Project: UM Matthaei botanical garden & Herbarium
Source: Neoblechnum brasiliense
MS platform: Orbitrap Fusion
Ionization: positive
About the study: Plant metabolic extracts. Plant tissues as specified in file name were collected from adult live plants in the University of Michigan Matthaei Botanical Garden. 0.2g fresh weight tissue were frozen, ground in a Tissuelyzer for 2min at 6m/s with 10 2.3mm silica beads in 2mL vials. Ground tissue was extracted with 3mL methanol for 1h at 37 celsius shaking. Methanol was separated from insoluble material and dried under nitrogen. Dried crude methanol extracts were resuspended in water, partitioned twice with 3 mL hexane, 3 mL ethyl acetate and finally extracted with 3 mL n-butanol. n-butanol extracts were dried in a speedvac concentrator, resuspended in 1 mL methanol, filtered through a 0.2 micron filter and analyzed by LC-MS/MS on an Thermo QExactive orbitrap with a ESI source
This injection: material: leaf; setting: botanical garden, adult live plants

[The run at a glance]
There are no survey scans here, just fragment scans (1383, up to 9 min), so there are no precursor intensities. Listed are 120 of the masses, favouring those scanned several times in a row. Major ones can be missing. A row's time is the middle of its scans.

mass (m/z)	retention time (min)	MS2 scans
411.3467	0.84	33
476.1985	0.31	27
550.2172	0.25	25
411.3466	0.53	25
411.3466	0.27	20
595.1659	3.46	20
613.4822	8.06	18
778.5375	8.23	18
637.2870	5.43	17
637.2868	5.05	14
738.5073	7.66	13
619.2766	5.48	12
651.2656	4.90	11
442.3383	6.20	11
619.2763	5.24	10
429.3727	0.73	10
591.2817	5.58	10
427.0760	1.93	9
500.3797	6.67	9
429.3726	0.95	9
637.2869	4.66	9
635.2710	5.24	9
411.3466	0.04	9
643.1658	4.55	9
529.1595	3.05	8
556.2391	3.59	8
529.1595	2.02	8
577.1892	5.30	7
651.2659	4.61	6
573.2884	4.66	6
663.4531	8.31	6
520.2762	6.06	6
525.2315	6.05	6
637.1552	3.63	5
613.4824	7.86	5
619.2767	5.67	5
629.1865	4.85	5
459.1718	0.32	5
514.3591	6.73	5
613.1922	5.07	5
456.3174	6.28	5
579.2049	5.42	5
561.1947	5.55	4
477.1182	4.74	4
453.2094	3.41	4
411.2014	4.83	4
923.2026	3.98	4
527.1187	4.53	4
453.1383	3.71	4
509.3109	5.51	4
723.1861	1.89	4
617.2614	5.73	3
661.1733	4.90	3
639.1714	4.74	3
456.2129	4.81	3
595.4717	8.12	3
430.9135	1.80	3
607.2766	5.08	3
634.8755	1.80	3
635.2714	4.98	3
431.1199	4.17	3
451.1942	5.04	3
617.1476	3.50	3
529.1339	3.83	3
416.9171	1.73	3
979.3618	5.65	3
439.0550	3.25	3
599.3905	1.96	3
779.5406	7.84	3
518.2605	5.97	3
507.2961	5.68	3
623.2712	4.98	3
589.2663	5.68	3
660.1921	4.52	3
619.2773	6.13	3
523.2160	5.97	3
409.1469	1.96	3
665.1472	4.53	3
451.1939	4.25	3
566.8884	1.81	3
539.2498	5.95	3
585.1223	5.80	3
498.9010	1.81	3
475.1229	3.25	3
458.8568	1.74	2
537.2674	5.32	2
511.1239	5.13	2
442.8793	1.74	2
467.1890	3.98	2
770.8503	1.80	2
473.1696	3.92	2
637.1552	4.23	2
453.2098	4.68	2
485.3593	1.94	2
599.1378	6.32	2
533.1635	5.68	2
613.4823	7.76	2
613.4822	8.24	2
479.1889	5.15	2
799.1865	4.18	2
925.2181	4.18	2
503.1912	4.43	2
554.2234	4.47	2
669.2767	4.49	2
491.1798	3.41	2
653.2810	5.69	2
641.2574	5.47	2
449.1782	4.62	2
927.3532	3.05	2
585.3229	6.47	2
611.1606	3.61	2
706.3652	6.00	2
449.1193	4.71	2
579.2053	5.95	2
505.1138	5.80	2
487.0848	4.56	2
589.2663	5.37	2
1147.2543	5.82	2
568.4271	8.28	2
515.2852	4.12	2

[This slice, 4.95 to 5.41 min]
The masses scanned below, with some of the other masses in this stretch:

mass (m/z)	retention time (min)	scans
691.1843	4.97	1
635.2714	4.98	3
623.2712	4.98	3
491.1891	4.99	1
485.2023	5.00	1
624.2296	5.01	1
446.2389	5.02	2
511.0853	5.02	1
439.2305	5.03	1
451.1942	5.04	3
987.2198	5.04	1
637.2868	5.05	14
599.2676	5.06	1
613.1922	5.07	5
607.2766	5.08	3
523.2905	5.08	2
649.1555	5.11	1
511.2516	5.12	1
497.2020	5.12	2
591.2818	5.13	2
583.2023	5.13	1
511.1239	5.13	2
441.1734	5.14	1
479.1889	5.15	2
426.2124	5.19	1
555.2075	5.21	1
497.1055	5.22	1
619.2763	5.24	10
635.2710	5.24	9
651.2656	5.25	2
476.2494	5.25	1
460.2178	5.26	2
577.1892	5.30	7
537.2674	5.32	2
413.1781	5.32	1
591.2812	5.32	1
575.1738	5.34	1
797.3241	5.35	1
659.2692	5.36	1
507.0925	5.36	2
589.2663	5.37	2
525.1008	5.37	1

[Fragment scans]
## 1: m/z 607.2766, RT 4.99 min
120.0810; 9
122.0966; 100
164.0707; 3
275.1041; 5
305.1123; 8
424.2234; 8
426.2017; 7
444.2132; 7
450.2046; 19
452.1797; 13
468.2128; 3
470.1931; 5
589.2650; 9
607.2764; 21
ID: Ion formula probably C32H39N4O8+. Estimated probability 0.88. Likely class: Benzene and substituted derivatives.
Assigned peaks: 120.0810 = C8H10N+; 122.0966 = C8H12N+; 305.1123 = C15H17N2O5+; 424.2234 = C24H30N3O4+; 426.2017 = C23H28N3O5+; 444.2132 = C23H30N3O6+; 452.1797 = C24H26N3O6+; 470.1931 = C24H28N3O7+; 589.2650 = C32H37N4O7+ (H2O lost); 607.2764 = C32H39N4O8+ precursor
Ranked candidates for C32H35N3O8 [M+NH4]+: COc1cc(C2C(C(=O)Nc3ccc(C)cc3C)C(=O)CC(C)(O)C2C(=O)Nc2ccc(C)cc2C)cc([N+](=O)[O-])c1O 0.05; COc1cc(C2C(C(=O)Nc3cccc(C)c3C)C(=O)CC(C)(O)C2C(=O)Nc2cccc(C)c2C)cc([N+](=O)[O-])c1O 0.03; COc1cc(C2C(C(=O)Nc3cc(C)ccc3C)C(=O)CC(C)(O)C2C(=O)Nc2cc(C)ccc2C)cc([N+](=O)[O-])c1O 0.03; other 0.89

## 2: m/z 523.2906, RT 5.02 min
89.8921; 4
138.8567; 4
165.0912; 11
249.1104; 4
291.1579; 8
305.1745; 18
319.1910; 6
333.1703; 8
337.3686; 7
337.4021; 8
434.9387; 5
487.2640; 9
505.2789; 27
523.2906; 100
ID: Likely formula C28H42O9 ([M+H]+, ion C28H43O9+). Estimated probability 0.81. Likely class: Steroids and steroid derivatives. This scan alone may not settle the call.
Assigned peaks: 165.0912 = C10H13O2+; 291.1579 = C17H23O4+; 305.1745 = C18H25O4+; 319.1910 = C19H27O4+; 333.1703 = C19H25O5+; 505.2789 = C28H41O8+ (H2O lost); 523.2906 = C28H43O9+ precursor

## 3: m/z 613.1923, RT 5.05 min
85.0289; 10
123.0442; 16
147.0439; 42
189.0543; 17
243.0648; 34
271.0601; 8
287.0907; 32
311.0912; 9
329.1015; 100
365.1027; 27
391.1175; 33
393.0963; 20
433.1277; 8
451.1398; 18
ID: Losses from the precursor: C6H10O5 to 451.1398. Ranked ion formulas (unconfirmed): C31H33O13+, score 0.72. Top candidate: [M+H]+ of C31H32O13. Under C31H33O13+: assigned product ions: 451.1398 C25H23O8+, 433.1277 C25H21O7+, 393.0963 C22H17O7+, 391.1175 C23H19O6+, 365.1027 C21H17O6+, 329.1015 C18H17O6+, 311.0912 C18H15O5+, 287.0907 C16H15O5+, 271.0601 C15H11O5+, 243.0648 C14H11O4+, 189.0543 C11H9O3+, 147.0439 C9H7O2+, 123.0442 C7H7O2+, 85.0289 C4H5O2+. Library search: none.

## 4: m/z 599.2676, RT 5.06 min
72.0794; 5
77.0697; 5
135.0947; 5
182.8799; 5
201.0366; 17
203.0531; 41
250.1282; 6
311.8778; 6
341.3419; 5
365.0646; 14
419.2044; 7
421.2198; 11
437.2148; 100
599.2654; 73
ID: Likely formula C27H44O13 ([M+Na]+, ion C27H44NaO13+). Estimated probability 0.96.
Assigned peaks: 201.0366 = C6H10NaO6+; 203.0531 = C6H12NaO6+; 419.2044 = C21H32NaO7+; 437.2148 = C21H34NaO8+; 599.2654 = C27H44NaO13+ precursor

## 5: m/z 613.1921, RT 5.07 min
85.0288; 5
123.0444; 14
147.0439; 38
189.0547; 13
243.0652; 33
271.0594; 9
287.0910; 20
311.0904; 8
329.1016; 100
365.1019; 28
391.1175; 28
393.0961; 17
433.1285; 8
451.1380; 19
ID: Losses from the precursor: C6H10O5 to 451.1380. Ranked ion formulas (unconfirmed): C31H33O13+, score 0.67. Top candidate: [M+H]+ of C31H32O13. Under C31H33O13+: fragments: 451.1380 C25H23O8+, 433.1285 C25H21O7+, 393.0961 C22H17O7+, 391.1175 C23H19O6+, 365.1019 C21H17O6+, 329.1016 C18H17O6+, 311.0904 C18H15O5+, 287.0910 C16H15O5+, 271.0594 C15H11O5+, 243.0652 C14H11O4+, 189.0547 C11H9O3+, 147.0439 C9H7O2+, 123.0444 C7H7O2+, 85.0288 C4H5O2+. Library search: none.

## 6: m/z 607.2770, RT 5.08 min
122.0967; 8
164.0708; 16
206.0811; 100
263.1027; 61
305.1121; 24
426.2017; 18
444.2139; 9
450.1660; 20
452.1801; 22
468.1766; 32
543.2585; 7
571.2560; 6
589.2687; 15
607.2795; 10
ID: Likely formula C32H38N4O8 ([M+H]+, ion C32H39N4O8+). Estimated probability 0.94.
Assigned peaks: 122.0967 = C8H12N+; 164.0708 = C9H10NO2+; 206.0811 = C11H12NO3+; 263.1027 = C13H15N2O4+; 305.1121 = C15H17N2O5+; 426.2017 = C23H28N3O5+; 444.2139 = C23H30N3O6+; 450.1660 = C24H24N3O6+; 452.1801 = C24H26N3O6+; 468.1766 = C24H26N3O7+; 543.2585 = C31H35N4O5+ (CH2O2 + H2O lost); 571.2560 = C32H35N4O6+ (2 H2O lost); 589.2687 = C32H37N4O7+ (H2O lost); 607.2795 = C32H39N4O8+ precursor

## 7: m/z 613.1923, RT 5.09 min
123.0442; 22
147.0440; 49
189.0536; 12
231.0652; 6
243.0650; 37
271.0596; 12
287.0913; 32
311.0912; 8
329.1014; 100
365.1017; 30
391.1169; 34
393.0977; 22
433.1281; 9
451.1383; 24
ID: Losses from the precursor: C6H10O5 to 451.1383. Ranked ion formulas (unconfirmed): C31H33O13+, score 0.60. Top candidate: [M+H]+ of C31H32O13. Under C31H33O13+: assigned ions: 451.1383 C25H23O8+, 433.1281 C25H21O7+, 393.0977 C22H17O7+, 391.1169 C23H19O6+, 365.1017 C21H17O6+, 329.1014 C18H17O6+, 311.0912 C18H15O5+, 287.0913 C16H15O5+, 271.0596 C15H11O5+, 243.0650 C14H11O4+, 231.0652 C13H11O4+, 189.0536 C11H9O3+, 147.0440 C9H7O2+, 123.0442 C7H7O2+. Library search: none.

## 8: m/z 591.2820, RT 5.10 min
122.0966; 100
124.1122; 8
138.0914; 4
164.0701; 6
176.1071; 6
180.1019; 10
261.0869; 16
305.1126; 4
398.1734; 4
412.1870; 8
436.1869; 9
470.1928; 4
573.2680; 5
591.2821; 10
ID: Composition C32H39N4O7+; not identified further. Estimated probability 0.95.
Assigned peaks: 122.0966 = C8H12N+; 124.1122 = C8H14N+; 138.0914 = C8H12NO+; 164.0701 = C9H10NO2+; 176.1071 = C11H14NO+; 180.1019 = C10H14NO2+; 261.0869 = C13H13N2O4+; 305.1126 = C15H17N2O5+; 412.1870 = C22H26N3O5+; 436.1869 = C24H26N3O5+; 573.2680 = C32H37N4O6+ (H2O lost); 591.2821 = C32H39N4O7+ precursor

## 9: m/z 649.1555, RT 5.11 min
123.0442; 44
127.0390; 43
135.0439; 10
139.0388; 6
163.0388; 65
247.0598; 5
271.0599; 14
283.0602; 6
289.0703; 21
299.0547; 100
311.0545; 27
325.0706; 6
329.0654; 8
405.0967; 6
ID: Likely formula C33H28O14 ([M+H]+, ion C33H29O14+). Estimated probability 0.75.
Assigned peaks: 123.0442 = C7H7O2+; 127.0390 = C6H7O3+; 135.0439 = C8H7O2+; 139.0388 = C7H7O3+; 163.0388 = C9H7O3+; 247.0598 = C13H11O5+; 271.0599 = C15H11O5+; 283.0602 = C16H11O5+; 289.0703 = C15H13O6+; 299.0547 = C16H11O6+; 311.0545 = C17H11O6+; 325.0706 = C18H13O6+; 329.0654 = C17H13O7+; 405.0967 = C23H17O7+
Ranked candidates for C33H28O14 [M+H]+: Acremonidin D, COC(=O)c1c(O)ccc(O)c1C(=O)c1c(O)cc(C)c(Cc2c(C)cc(O)c(C(=O)c3c(O)ccc(O)c3C(=O)OC)c2O)c1O 0.43; other 0.57

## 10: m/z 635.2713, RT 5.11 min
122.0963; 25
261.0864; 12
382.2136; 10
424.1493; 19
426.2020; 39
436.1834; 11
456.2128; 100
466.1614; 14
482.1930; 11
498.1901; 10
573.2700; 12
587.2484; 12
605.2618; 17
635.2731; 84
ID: Ion formula probably C33H39N4O9+. This scan alone may not settle the call. Estimated probability 0.74.
Assigned peaks: 122.0963 = C8H12N+; 261.0864 = C13H13N2O4+; 382.2136 = C22H28N3O3+; 424.1493 = C22H22N3O6+; 426.2020 = C23H28N3O5+; 436.1834 = C21H28N2O8+•; 456.2128 = C24H30N3O6+; 466.1614 = C24H24N3O7+; 482.1930 = C25H28N3O7+; 498.1901 = C30H28NO6+; 573.2700 = C32H37N4O6+ (CH2O3 lost); 587.2484 = C32H35N4O7+ (CH4O2 lost); 605.2618 = C32H37N4O8+ (CH2O lost); 635.2731 = C33H39N4O9+ precursor

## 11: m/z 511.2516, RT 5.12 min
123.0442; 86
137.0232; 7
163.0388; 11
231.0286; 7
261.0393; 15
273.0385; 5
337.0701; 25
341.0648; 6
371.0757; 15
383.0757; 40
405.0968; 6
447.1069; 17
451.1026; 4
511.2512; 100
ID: Ion formula probably C24H40NaO10+. Estimated probability 0.59.
Assigned peaks: 123.0442 = C7H7O2+; 137.0232 = C7H5O3+; 163.0388 = C9H7O3+; 231.0286 = C12H7O5+; 261.0393 = C13H9O6+; 511.2512 = C24H40NaO10+ precursor

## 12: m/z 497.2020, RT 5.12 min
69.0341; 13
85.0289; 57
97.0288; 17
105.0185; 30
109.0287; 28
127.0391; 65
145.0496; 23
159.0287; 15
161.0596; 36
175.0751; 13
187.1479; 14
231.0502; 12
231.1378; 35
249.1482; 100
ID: Composition C24H33O11+; not identified further. Estimated probability 0.99.
Assigned peaks: 69.0341 = C4H5O+; 85.0289 = C4H5O2+; 97.0288 = C5H5O2+; 105.0185 = C3H5O4+; 109.0287 = C6H5O2+; 127.0391 = C6H7O3+; 145.0496 = C6H9O4+; 159.0287 = C6H7O5+; 161.0596 = C10H9O2+; 175.0751 = C11H11O2+; 187.1479 = C14H19+; 231.0502 = C9H11O7+; 231.1378 = C15H19O2+; 249.1482 = C15H21O3+

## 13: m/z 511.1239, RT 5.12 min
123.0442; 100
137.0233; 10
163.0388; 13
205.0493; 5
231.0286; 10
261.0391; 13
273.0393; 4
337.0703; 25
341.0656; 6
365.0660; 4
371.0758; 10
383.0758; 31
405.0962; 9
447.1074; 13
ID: Likely formula C26H22O11 ([M+H]+, ion C26H23O11+). Estimated probability 0.97.
Assigned peaks: 123.0442 = C7H7O2+; 137.0233 = C7H5O3+; 163.0388 = C9H7O3+; 205.0493 = C11H9O4+; 231.0286 = C12H7O5+; 261.0391 = C13H9O6+; 273.0393 = C14H9O6+; 337.0703 = C19H13O6+; 341.0656 = C18H13O7+; 371.0758 = C19H15O8+; 383.0758 = C20H15O8+; 405.0962 = C23H17O7+; 447.1074 = C25H19O8+ (CH2O2 + H2O lost)

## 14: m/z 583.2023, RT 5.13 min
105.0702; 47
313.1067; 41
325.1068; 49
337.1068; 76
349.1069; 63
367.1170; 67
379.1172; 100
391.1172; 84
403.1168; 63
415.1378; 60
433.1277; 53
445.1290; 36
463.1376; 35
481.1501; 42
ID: Likely O=C(CCc1ccccc1)c1c(O)c(C2OC(CO)C(O)C(O)C2O)c(O)c(C2OC(CO)C(O)C(O)C2O)c1O (C27H34O14, [M+H]+). Much of the strong signal is not assigned to this ion.

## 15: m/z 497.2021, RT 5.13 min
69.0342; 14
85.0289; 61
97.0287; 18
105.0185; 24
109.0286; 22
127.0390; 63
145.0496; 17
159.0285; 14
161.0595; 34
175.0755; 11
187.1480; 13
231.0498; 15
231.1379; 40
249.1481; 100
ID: Likely formula C24H32O11 ([M+H]+, ion C24H33O11+). Estimated probability 0.86.
Assigned peaks: 69.0342 = C4H5O+; 85.0289 = C4H5O2+; 97.0287 = C5H5O2+; 105.0185 = C3H5O4+; 109.0286 = C6H5O2+; 127.0390 = C6H7O3+; 145.0496 = C6H9O4+; 159.0285 = C6H7O5+; 161.0595 = C10H9O2+; 175.0755 = C11H11O2+; 187.1480 = C14H19+; 231.0498 = C9H11O7+; 231.1379 = C15H19O2+; 249.1481 = C15H21O3+

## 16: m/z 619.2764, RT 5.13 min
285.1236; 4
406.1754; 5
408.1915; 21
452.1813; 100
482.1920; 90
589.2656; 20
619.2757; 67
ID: Likely formula C33H38N4O8 ([M+H]+, ion C33H39N4O8+). Estimated probability 0.75.
Assigned peaks: 285.1236 = C16H17N2O3+; 406.1754 = C23H24N3O4+; 408.1915 = C23H26N3O4+; 452.1813 = C24H26N3O6+; 482.1920 = C25H28N3O7+; 589.2656 = C32H37N4O7+ (CH2O lost); 619.2757 = C33H39N4O8+ precursor

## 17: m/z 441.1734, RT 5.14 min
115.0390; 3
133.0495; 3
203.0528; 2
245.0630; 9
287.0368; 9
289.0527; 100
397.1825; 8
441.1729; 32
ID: Likely formula C19H30O10 ([M+Na]+, ion C19H30NaO10+). Estimated probability 0.99.
Assigned peaks: 245.0630 = C8H14NaO7+; 287.0368 = C9H12NaO9+; 289.0527 = C9H14NaO9+; 397.1825 = C18H30NaO8+ (CO2 lost); 441.1729 = C19H30NaO10+ precursor
Ranked candidates for C19H30O10 [M+Na]+: CC(C)C1=CC(OC2OC(COC(=O)CC(=O)O)C(O)C(O)C2O)C(C)(O)CC1 0.13; C=CC(C)(CCC=C(C)CO)OC1OC(COC(=O)CC(=O)O)C(O)C(O)C1O (in silico) 0.03; other 0.84

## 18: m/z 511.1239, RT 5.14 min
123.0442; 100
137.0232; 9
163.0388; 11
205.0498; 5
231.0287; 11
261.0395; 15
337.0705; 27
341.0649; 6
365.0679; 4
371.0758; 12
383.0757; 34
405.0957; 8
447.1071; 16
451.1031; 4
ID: Composition C26H23O11+; not identified further. Estimated probability 0.99.
Assigned peaks: 123.0442 = C7H7O2+; 137.0232 = C7H5O3+; 163.0388 = C9H7O3+; 205.0498 = C11H9O4+; 231.0287 = C12H7O5+; 261.0395 = C13H9O6+; 337.0705 = C19H13O6+; 341.0649 = C18H13O7+; 371.0758 = C19H15O8+; 383.0757 = C20H15O8+; 405.0957 = C23H17O7+; 447.1071 = C25H19O8+ (CH2O2 + H2O lost); 451.1031 = C24H19O9+ (C2H4O2 lost)

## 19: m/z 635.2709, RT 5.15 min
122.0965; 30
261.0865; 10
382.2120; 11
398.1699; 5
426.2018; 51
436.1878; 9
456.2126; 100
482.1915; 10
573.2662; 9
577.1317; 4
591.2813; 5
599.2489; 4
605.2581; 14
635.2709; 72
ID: Ion formula probably C33H39N4O9+. This scan alone may not settle the call. Estimated probability 0.77.
Assigned peaks: 122.0965 = C8H12N+; 261.0865 = C13H13N2O4+; 382.2120 = C22H28N3O3+; 398.1699 = C21H24N3O5+; 426.2018 = C23H28N3O5+; 436.1878 = C24H26N3O5+; 456.2126 = C24H30N3O6+; 482.1915 = C25H28N3O7+; 591.2813 = C32H39N4O7+ (CO2 lost); 605.2581 = C32H37N4O8+ (CH2O lost); 635.2709 = C33H39N4O9+ precursor

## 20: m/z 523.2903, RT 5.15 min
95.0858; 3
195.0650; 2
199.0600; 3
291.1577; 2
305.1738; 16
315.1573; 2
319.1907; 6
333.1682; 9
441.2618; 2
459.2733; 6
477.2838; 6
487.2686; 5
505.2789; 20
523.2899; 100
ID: Composition C28H43O9+; not identified further. Estimated probability 0.95.
Assigned peaks: 95.0858 = C7H11+; 195.0650 = C10H11O4+; 199.0600 = C9H11O5+; 291.1577 = C17H23O4+; 305.1738 = C18H25O4+; 319.1907 = C19H27O4+; 333.1682 = C19H25O5+; 441.2618 = C27H37O5+; 459.2733 = C27H39O6+ (CH2O2 + H2O lost); 477.2838 = C27H41O7+ (CH2O2 lost); 487.2686 = C28H39O7+ (2 H2O lost); 505.2789 = C28H41O8+ (H2O lost); 523.2899 = C28H43O9+ precursor

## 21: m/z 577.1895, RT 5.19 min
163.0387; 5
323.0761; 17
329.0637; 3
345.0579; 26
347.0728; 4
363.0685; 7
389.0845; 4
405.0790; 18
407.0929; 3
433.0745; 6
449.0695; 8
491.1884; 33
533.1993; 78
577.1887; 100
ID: Likely formula C26H34O13 ([M+Na]+, ion C26H34NaO13+). Estimated probability 0.86.
Assigned peaks: 163.0387 = C9H7O3+; 323.0761 = C15H15O8+; 345.0579 = C15H14NaO8+; 347.0728 = C15H16NaO8+; 363.0685 = C15H16NaO9+; 389.0845 = C17H18NaO9+; 405.0790 = C17H18NaO10+; 433.0745 = C18H18NaO11+; 449.0695 = C18H18NaO12+; 491.1884 = C23H32NaO10+ (C3H2O3 lost); 533.1993 = C25H34NaO11+ (CO2 lost); 577.1887 = C26H34NaO13+ precursor

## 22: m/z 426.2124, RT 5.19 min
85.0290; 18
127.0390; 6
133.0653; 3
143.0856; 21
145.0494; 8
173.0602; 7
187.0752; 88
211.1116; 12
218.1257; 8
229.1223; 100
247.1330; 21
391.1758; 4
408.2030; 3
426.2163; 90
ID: Ranked ion formulas (unconfirmed): C21H32NO8+, score 0.90. Top candidate: [M+H]+ of C21H31NO8. Under C21H32NO8+: fragments: 391.1758 C21H27O7+, 247.1330 C15H19O3+, 229.1223 C15H17O2+, 211.1116 C15H15O+, 187.0752 C12H11O2+, 173.0602 C11H9O2+, 145.0494 C6H9O4+, 143.0856 C11H11+, 127.0390 C6H7O3+, 85.0290 C4H5O2+. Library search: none.

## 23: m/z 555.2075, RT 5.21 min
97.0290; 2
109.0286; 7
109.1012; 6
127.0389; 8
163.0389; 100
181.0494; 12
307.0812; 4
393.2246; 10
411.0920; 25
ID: Composition C26H35O13+; not identified further. Estimated probability 0.94.
Assigned peaks: 109.0286 = C6H5O2+; 109.1012 = C8H13+; 127.0389 = C6H7O3+; 163.0389 = C9H7O3+; 181.0494 = C9H9O4+; 307.0812 = C15H15O7+; 411.0920 = C18H19O11+

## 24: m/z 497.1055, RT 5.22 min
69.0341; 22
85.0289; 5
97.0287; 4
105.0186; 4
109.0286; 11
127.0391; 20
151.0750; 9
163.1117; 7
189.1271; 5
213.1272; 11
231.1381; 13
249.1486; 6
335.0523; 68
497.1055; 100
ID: Likely formula C23H22O11 ([M+Na]+, ion C23H22NaO11+). Estimated probability 0.73.
Assigned peaks: 69.0341 = C4H5O+; 85.0289 = C4H5O2+; 97.0287 = C5H5O2+; 105.0186 = C3H5O4+; 109.0286 = C6H5O2+; 127.0391 = C6H7O3+; 151.0750 = C9H11O2+; 163.1117 = C11H15O+; 189.1271 = C13H17O+; 213.1272 = C15H17O+; 231.1381 = C15H19O2+; 335.0523 = C17H12NaO6+; 497.1055 = C23H22NaO11+ precursor

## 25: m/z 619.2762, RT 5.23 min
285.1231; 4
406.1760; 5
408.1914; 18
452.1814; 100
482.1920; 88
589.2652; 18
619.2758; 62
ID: Likely formula C33H38N4O8 ([M+H]+, ion C33H39N4O8+). Estimated probability 0.75.
Assigned peaks: 285.1231 = C16H17N2O3+; 406.1760 = C23H24N3O4+; 408.1914 = C23H26N3O4+; 452.1814 = C24H26N3O6+; 482.1920 = C25H28N3O7+; 589.2652 = C32H37N4O7+ (CH2O lost); 619.2758 = C33H39N4O8+ precursor

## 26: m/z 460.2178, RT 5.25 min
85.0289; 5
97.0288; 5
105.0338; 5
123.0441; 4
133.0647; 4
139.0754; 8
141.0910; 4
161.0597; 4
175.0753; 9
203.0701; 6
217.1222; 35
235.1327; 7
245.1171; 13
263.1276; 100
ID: Likely formula C21H30O10 ([M+NH4]+, ion C21H34NO10+). Estimated probability 0.97.
Assigned peaks: 85.0289 = C4H5O2+; 97.0288 = C5H5O2+; 105.0338 = C7H5O+; 139.0754 = C8H11O2+; 161.0597 = C10H9O2+; 175.0753 = C11H11O2+; 203.0701 = C12H11O3+; 217.1222 = C14H17O2+; 235.1327 = C14H19O3+; 245.1171 = C15H17O3+; 263.1276 = C15H19O4+

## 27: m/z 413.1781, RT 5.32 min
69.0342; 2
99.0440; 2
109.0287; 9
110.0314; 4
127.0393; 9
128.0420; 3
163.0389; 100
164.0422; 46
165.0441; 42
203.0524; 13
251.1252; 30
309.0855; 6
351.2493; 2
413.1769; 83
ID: Ion formula probably C18H30NaO9+. This scan alone may not settle the call. Estimated probability 0.70.
Assigned peaks: 109.0287 = C6H5O2+; 127.0393 = C6H7O3+; 163.0389 = C9H7O3+; 203.0524 = C6H12NaO6+; 251.1252 = C12H20NaO4+; 413.1769 = C18H30NaO9+ precursor

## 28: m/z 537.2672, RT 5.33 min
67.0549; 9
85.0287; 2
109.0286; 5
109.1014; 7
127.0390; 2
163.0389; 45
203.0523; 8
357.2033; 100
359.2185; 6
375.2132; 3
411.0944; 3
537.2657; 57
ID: Likely formula C26H42O10 ([M+Na]+, ion C26H42NaO10+). Estimated probability 0.96.
Assigned peaks: 67.0549 = C5H7+; 109.0286 = C6H5O2+; 109.1014 = C8H13+; 163.0389 = C9H7O3+; 203.0523 = C6H12NaO6+; 357.2033 = C20H30NaO4+; 359.2185 = C20H32NaO4+; 537.2657 = C26H42NaO10+ precursor

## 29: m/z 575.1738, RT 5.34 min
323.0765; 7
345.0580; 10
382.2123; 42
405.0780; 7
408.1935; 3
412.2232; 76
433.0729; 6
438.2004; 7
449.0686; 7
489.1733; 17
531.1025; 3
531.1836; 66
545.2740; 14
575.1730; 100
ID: Ion formula probably C26H32NaO13+. Estimated probability 0.79.
Assigned peaks: 323.0765 = C15H15O8+; 345.0580 = C15H14NaO8+; 405.0780 = C17H18NaO10+; 433.0729 = C18H18NaO11+; 449.0686 = C18H18NaO12+; 489.1733 = C23H30NaO10+ (C3H2O3 lost); 531.1836 = C25H32NaO11+ (CO2 lost); 575.1730 = C26H32NaO13+ precursor

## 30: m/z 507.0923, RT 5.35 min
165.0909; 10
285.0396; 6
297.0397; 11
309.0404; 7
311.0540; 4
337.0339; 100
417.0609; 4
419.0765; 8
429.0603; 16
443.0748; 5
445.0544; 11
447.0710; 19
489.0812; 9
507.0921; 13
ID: Likely formula C26H18O11 ([M+H]+, ion C26H19O11+). Estimated probability 0.77.
Assigned peaks: 285.0396 = C15H9O6+; 297.0397 = C16H9O6+; 309.0404 = C17H9O6+; 311.0540 = C17H11O6+; 419.0765 = C23H15O8+ (C3H4O3 lost); 429.0603 = C24H13O8+ (C2H6O3 lost); 443.0748 = C25H15O8+ (CH2O2 + H2O lost); 445.0544 = C24H13O9+ (C2H6O2 lost); 447.0710 = C24H15O9+ (C2H4O2 lost); 489.0812 = C26H17O10+ (H2O lost); 507.0921 = C26H19O11+ precursor

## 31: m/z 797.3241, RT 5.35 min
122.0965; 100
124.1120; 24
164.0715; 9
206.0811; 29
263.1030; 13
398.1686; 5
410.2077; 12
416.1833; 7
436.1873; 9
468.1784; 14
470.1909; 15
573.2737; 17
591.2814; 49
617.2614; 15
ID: Losses from the precursor: C6H12O6 to 617.2614. Fragments with one fitting formula: 124.1120 C8H14N+, 122.0965 C8H12N+. No confident formula. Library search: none.

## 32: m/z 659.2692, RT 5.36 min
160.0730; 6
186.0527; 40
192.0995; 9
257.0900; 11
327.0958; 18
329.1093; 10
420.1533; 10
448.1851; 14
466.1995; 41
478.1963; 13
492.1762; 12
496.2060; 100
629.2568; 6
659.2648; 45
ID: Ion formula probably C35H39N4O9+. This scan alone may not settle the call. Estimated probability 0.72.
Assigned peaks: 257.0900 = C11H15NO6+•; 327.0958 = C17H15N2O5+; 329.1093 = C12H17N4O7+; 448.1851 = C25H26N3O5+; 478.1963 = C26H28N3O6+; 492.1762 = C26H26N3O7+; 496.2060 = C26H30N3O7+; 659.2648 = C35H39N4O9+ precursor

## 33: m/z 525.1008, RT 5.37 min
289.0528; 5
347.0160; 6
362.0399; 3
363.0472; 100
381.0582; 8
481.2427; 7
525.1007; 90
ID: Ion formula probably C24H22NaO12+. Estimated probability 0.88.
Assigned peaks: 289.0528 = C9H14NaO9+; 363.0472 = C18H12NaO7+; 381.0582 = C18H14NaO8+; 525.1007 = C24H22NaO12+ precursor

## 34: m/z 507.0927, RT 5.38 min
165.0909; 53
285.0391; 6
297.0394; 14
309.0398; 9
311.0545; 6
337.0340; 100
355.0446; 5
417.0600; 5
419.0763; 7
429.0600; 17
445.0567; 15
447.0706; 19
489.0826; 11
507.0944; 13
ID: Likely formula C26H18O11 ([M+H]+, ion C26H19O11+). Estimated probability 0.77.
Assigned peaks: 285.0391 = C15H9O6+; 297.0394 = C16H9O6+; 309.0398 = C17H9O6+; 311.0545 = C17H11O6+; 355.0446 = C18H11O8+; 417.0600 = C23H13O8+ (C3H6O3 lost); 419.0763 = C23H15O8+ (C3H4O3 lost); 429.0600 = C24H13O8+ (C2H6O3 lost); 445.0567 = C24H13O9+ (C2H6O2 lost); 447.0706 = C24H15O9+ (C2H4O2 lost); 489.0826 = C26H17O10+ (H2O lost); 507.0944 = C26H19O11+ precursor

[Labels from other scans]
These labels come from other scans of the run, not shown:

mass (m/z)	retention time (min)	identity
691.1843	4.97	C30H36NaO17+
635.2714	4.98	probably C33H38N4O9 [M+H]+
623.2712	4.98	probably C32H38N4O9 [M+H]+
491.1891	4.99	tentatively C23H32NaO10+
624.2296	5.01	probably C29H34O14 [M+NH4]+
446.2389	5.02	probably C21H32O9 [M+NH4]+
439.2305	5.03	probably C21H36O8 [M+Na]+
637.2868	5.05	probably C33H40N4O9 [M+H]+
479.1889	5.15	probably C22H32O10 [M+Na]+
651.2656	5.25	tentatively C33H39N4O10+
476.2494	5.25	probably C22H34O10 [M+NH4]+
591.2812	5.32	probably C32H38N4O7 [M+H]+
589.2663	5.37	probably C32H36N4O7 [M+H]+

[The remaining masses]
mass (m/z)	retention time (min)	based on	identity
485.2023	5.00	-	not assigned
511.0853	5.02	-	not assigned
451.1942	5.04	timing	probably [M+Na]+ of the molecule that gives 446.2389 (C21H32O9)
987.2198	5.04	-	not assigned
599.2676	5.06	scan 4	probably C27H44O13 [M+Na]+
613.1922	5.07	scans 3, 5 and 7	not assigned
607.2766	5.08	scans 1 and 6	probably C32H38N4O8 [M+H]+
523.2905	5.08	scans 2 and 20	probably C28H42O9 [M+H]+
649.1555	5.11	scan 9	probably C33H28O14 [M+H]+
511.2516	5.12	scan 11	tentatively C24H40NaO10+
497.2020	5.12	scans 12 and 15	probably C24H32O11 [M+H]+
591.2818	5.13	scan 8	C32H39N4O7+
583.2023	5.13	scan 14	likely O=C(CCc1ccccc1)c1c(O)c(C2OC(CO)C(O)C(O)C2O)c(O)c(C2OC(CO)C(O)C(O)C2O)c1O, C27H34O14 [M+H]+ (the spectrum may be mixed)
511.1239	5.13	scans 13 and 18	probably C26H22O11 [M+H]+
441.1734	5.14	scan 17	probably C19H30O10 [M+Na]+
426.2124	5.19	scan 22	not assigned
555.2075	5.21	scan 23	C26H35O13+
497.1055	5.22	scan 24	probably C23H22O11 [M+Na]+
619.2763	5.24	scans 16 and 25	probably C33H38N4O8 [M+H]+
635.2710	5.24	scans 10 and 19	tentatively C33H39N4O9+
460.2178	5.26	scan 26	probably C21H30O10 [M+NH4]+
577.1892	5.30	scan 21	probably C26H34O13 [M+Na]+
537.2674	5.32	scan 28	probably C26H42O10 [M+Na]+
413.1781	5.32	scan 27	tentatively C18H30NaO9+
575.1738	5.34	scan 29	tentatively C26H32NaO13+
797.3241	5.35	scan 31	not assigned
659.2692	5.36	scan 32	tentatively C35H39N4O9+
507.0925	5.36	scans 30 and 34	probably C26H18O11 [M+H]+
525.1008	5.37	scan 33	tentatively C24H22NaO12+

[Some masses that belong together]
- At 5.02 min, 2 masses probably come from one molecule, C21H32O9: 446.2389 [M+NH4]+ and 451.1942 [M+Na]+.